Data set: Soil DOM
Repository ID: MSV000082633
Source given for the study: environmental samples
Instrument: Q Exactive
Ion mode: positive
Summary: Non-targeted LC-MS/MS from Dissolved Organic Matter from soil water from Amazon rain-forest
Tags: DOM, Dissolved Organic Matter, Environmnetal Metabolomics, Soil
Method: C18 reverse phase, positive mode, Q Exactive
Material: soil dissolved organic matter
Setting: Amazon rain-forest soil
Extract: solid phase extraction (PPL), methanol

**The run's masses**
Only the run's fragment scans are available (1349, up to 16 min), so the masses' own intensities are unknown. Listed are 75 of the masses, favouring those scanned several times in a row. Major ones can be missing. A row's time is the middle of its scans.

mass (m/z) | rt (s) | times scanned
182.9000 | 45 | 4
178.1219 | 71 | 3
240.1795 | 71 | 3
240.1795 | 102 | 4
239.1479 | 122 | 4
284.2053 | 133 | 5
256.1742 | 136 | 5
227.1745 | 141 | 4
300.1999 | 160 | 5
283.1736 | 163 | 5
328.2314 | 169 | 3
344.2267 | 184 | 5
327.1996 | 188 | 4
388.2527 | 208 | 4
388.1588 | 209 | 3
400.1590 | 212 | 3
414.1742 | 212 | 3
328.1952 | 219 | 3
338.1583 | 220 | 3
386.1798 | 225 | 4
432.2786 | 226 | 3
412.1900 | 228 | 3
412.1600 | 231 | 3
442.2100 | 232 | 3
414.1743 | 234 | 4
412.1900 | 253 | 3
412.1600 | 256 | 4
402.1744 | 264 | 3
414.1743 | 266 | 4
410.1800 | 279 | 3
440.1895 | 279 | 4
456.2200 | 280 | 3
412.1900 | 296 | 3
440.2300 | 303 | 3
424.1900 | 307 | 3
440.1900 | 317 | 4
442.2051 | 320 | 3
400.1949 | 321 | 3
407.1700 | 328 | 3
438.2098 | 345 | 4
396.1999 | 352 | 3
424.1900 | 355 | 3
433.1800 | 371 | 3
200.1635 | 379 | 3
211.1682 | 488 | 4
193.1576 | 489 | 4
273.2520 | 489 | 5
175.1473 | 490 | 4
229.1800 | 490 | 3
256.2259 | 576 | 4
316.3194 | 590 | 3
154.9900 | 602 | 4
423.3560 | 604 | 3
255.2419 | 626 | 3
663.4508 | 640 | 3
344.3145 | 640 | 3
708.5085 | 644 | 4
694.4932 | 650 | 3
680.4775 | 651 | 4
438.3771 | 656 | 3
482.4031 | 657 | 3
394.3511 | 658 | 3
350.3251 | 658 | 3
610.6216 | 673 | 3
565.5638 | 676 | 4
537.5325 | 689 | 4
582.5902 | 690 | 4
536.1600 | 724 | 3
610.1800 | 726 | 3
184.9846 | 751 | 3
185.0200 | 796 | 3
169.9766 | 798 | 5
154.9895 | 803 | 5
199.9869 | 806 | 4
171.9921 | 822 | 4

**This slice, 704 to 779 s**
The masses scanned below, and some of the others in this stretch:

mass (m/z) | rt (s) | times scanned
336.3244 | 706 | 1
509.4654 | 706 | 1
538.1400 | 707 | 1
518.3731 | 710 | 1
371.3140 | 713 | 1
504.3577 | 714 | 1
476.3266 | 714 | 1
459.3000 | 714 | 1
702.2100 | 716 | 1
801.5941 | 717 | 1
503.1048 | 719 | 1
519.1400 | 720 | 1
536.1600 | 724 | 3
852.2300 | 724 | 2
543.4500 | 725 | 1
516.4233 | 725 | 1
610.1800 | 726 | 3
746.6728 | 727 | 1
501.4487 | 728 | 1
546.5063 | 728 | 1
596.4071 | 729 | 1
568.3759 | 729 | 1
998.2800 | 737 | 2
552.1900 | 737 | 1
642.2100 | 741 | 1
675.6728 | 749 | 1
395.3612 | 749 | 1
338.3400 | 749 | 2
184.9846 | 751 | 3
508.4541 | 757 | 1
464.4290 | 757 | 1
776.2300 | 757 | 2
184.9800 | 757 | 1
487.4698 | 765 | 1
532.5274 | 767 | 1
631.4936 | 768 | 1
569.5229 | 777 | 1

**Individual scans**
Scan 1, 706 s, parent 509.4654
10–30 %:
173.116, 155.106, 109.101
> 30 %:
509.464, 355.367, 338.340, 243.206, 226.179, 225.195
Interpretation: Tentative composition C31H61N2O3+. Confidence 0.74.
Peaks:
- 109.101 C8H13+
- 155.106 C9H15O2+
- 173.116 C9H17O3+
- 225.195 C13H25N2O+
- 226.179 C13H24NO2+
- 243.206 C13H27N2O2+
- 338.340 C22H44NO+
- 355.367 C22H47N2O+
- 509.464 precursor

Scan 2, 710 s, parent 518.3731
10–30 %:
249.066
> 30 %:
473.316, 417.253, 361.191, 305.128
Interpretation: Ranked ion formulas (unconfirmed): C31H53NO3P+, score 0.25. Precursor loses C2H7N to 473.316.

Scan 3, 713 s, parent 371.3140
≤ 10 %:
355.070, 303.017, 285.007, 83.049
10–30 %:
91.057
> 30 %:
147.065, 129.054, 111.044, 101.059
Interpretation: Likely Di(2-ethylhexyl) adipate, CCCCC(CC)COC(=O)CCCCC(=O)OCC(CC)CCCC (C22H42O4, [M+H]+). Confidence 0.75. Likely class: Fatty Acyls.
Peaks:
- 83.049 C5H7O+
- 101.059 C5H9O2+
- 111.044 C6H7O2+
- 129.054 C6H9O3+
- 147.065 C6H11O4+
Possible structures for C22H42O4 [M+H]+ (probability):
- Di(2-ethylhexyl) adipate, CCCCC(CC)COC(=O)CCCCC(=O)OCC(CC)CCCC: 0.75
- Dioctyl adipate, CCCCCCCCOC(=O)CCCCC(=O)OCCCCCCCC: 0.07
- something else: 0.18

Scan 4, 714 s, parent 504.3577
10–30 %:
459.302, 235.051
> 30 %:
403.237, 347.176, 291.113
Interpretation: Ranked ion formulas (unconfirmed): C30H51NO3P+, score 0.23. Precursor loses C2H7N to 459.302.

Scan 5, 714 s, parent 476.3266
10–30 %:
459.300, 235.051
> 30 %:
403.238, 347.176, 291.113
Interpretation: [M+NH4]+ of C28H43O3P; best candidate, uncertain: bis(2,4-ditert-butylphenyl) hydrogen phosphite, CC(C)(C)c1ccc(OP(O)Oc2ccc(C(C)(C)C)cc2C(C)(C)C)c(C(C)(C)C)c1. Confidence 0.57. Likely class: Benzene and substituted derivatives.
Peaks:
- 235.051 C12H12O3P+
- 291.113 C16H20O3P+
- 347.176 C20H28O3P+
- 403.238 C24H36O3P+ (C4H11N lost)
- 459.300 C28H44O3P+ (NH3 lost)
Possible structures for C28H43O3P [M+NH4]+ (probability):
- bis(2,4-ditert-butylphenyl) hydrogen phosphite, CC(C)(C)c1ccc(OP(O)Oc2ccc(C(C)(C)C)cc2C(C)(C)C)c(C(C)(C)C)c1: 0.57
- something else: 0.43

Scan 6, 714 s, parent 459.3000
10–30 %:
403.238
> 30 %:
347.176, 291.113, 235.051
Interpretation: Comes out with scan 5, and the two masses fit one molecule, C28H43O3P, as [M+NH4]+ there and [M+H]+ here. So this ion is probably C28H44O3P+.
Peaks:
- 235.051 C12H12O3P+
- 291.113 C16H20O3P+
- 347.176 C20H28O3P+
- 403.238 C24H36O3P+ (C4H8 lost)
Possible structures for C28H43O3P [M+H]+ (probability):
- bis(2,4-ditert-butylphenyl) hydrogen phosphite, CC(C)(C)c1ccc(OP(O)Oc2ccc(C(C)(C)C)cc2C(C)(C)C)c(C(C)(C)C)c1: 0.49
- bis(3,5-ditert-butylphenyl) hydrogen phosphite, CC(C)(C)c1cc(OP(O)Oc2cc(C(C)(C)C)cc(C(C)(C)C)c2)cc(C(C)(C)C)c1: 0.03
- bis(3,4-ditert-butylphenyl) hydrogen phosphite, CC(C)(C)c1ccc(OP(O)Oc2ccc(C(C)(C)C)c(C(C)(C)C)c2)cc1C(C)(C)C: 0.03
- something else: 0.45

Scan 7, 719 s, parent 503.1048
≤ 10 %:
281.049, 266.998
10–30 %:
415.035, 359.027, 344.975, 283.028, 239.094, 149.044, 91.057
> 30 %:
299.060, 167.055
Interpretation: Reads as siloxane background ion. Confidence 0.95.

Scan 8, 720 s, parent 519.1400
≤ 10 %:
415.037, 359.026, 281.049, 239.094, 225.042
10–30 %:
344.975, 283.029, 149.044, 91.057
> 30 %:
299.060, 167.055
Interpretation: Reads as siloxane background ion. Confidence 0.95.

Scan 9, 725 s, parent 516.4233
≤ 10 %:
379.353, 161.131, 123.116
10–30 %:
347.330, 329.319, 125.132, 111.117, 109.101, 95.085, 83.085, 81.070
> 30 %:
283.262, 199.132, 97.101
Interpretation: Tentative composition C29H58NO6+. Confidence 0.53.
Peaks:
- 81.070 C6H9+
- 83.085 C6H11+
- 95.085 C7H11+
- 97.101 C7H13+
- 109.101 C8H13+
- 111.117 C8H15+
- 123.116 C9H15+
- 125.132 C9H17+
- 161.131 C12H17+
- 199.132 C11H19O3+
- 283.262 C18H35O2+

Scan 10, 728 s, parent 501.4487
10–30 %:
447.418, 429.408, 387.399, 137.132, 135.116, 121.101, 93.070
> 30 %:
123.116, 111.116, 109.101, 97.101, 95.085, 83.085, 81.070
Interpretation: Ion C30H61O5+, likely [M+H]+ of C30H60O5; structure open. Confidence 0.97.
Peaks:
- 81.070 C6H9+
- 83.085 C6H11+
- 93.070 C7H9+
- 95.085 C7H11+
- 97.101 C7H13+
- 109.101 C8H13+
- 111.116 C8H15+
- 121.101 C9H13+
- 123.116 C9H15+
- 135.116 C10H15+
- 137.132 C10H17+
- 387.399 C28H51+
- 429.408 C30H53O+
- 447.418 C30H55O2+ (3 H2O lost)
Possible structures for C30H60O5 [M+H]+ (probability):
- 15,28,30-trihydroxytriacontanoic acid, O=C(O)CCCCCCCCCCCCCC(O)CCCCCCCCCCCCC(O)CCO: 0.06
- 2-[2,2,3,3-tetrakis(2-hydroxyethyl)cycloicosyl]ethanol, OCCC1CCCCCCCCCCCCCCCCCC(CCO)(CCO)C1(CCO)CCO: 0.04
- something else: 0.90

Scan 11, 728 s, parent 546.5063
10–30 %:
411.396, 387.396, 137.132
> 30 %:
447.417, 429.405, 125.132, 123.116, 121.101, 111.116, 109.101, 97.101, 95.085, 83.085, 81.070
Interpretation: Ranked ion formulas (unconfirmed): C32H68NO5+, score 0.74. If right, neutral C32H64O5, [M+NH4]+. Assuming C32H68NO5+: fragments: 447.417 C30H55O2+, 429.405 C30H53O+, 137.132 C10H17+, 125.132 C9H17+, 123.116 C9H15+, 121.101 C9H13+, 111.116 C8H15+, 109.101 C8H13+, 97.101 C7H13+, 95.085 C7H11+, 83.085 C6H11+, 81.070 C6H9+.

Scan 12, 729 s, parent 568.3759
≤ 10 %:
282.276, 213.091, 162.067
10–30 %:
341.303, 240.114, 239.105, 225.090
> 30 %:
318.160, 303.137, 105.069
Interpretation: Ranked ion formulas (unconfirmed): C38H50NO3+, score 0.66. If right, neutral C38H49NO3, [M+H]+. Assuming C38H50NO3+: peaks explained: 341.303 C21H41O3+, 303.137 C21H19O2+, 239.105 C16H15O2+, 225.090 C15H13O2+, 213.091 C14H13O2+, 105.069 C8H9+.

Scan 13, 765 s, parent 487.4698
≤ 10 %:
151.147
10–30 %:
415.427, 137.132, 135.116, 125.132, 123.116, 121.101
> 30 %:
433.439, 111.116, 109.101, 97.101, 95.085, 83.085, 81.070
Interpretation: [M+H]+ of C30H62O4; a weak lead is triacontane-1,3,27,29-tetrol, CC(O)CC(O)CCCCCCCCCCCCCCCCCCCCCCCC(O)CCO or something close to it. Confidence 0.51. Likely class: Fatty Acyls.
Peaks:
- 81.070 C6H9+
- 83.085 C6H11+
- 95.085 C7H11+
- 97.101 C7H13+
- 109.101 C8H13+
- 111.116 C8H15+
- 121.101 C9H13+
- 123.116 C9H15+
- 125.132 C9H17+
- 135.116 C10H15+
- 137.132 C10H17+
- 151.147 C11H19+
- 415.427 C30H55+
- 433.439 C30H57O+ (3 H2O lost)
Possible structures for C30H62O4 [M+H]+ (probability):
- triacontane-1,3,27,29-tetrol, CC(O)CC(O)CCCCCCCCCCCCCCCCCCCCCCCC(O)CCO: 0.26
- something else: 0.74

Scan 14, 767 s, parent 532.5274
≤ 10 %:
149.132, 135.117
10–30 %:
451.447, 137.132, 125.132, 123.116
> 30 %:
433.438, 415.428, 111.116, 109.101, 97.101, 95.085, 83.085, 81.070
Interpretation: By mass alone: 149.132 C11H17+, 137.132 C10H17+, 135.117 C10H15+, 125.132 C9H17+, 123.116 C9H15+, 111.116 C8H15+, 109.101 C8H13+, 97.101 C7H13+, 95.085 C7H11+, 83.085 C6H11+, 81.070 C6H9+.

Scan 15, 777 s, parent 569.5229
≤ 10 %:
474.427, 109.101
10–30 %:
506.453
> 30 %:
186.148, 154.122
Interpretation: Ranked ion formulas (unconfirmed): C34H69N2O4+, score 0.69. Assuming C34H69N2O4+: fragments: 506.453 C32H60NO3+, 474.427 C31H56NO2+, 186.148 C10H20NO2+, 154.122 C9H16NO+, 109.101 C8H13+.

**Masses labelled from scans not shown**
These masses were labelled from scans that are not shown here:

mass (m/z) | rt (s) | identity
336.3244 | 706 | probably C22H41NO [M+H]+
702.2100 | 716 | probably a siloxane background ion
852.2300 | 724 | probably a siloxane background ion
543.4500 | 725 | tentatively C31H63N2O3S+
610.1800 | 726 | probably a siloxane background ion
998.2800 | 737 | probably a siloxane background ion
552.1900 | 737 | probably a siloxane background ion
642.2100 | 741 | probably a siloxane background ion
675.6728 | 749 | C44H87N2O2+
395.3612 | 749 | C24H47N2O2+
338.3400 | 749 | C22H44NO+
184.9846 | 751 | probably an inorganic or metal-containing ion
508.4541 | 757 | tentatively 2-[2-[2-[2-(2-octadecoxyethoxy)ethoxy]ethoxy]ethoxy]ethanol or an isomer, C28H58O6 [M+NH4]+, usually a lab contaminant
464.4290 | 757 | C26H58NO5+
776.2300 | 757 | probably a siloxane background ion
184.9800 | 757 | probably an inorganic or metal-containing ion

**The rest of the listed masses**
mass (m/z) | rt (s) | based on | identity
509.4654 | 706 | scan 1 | tentatively C31H61N2O3+
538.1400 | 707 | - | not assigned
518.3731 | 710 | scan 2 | not assigned
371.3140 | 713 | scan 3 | likely Di(2-ethylhexyl) adipate, C22H42O4 [M+H]+, usually a lab contaminant
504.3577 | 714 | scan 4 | not assigned
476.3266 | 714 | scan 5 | tentatively bis(2,4-ditert-butylphenyl) hydrogen phosphite, C28H43O3P [M+NH4]+, usually a lab contaminant
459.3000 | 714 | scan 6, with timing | probably [M+H]+ of the molecule that gives 476.3266 (C28H43O3P), usually a lab contaminant
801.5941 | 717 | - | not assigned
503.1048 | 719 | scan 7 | probably a siloxane background ion
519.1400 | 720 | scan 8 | probably a siloxane background ion
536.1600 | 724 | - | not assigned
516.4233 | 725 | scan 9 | tentatively C29H58NO6+
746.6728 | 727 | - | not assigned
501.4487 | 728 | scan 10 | probably C30H60O5 [M+H]+
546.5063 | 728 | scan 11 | not assigned
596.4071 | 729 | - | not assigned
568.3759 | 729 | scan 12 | not assigned
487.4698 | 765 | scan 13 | tentatively triacontane-1,3,27,29-tetrol or an isomer, C30H62O4 [M+H]+
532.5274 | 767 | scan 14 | not assigned
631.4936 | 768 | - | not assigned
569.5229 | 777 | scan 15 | not assigned

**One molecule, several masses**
- At 714 s, 2 masses probably come from one molecule, tentatively bis(2,4-ditert-butylphenyl) hydrogen phosphite (C28H43O3P), usually a lab contaminant: 476.3266 [M+NH4]+ and 459.3000 [M+H]+.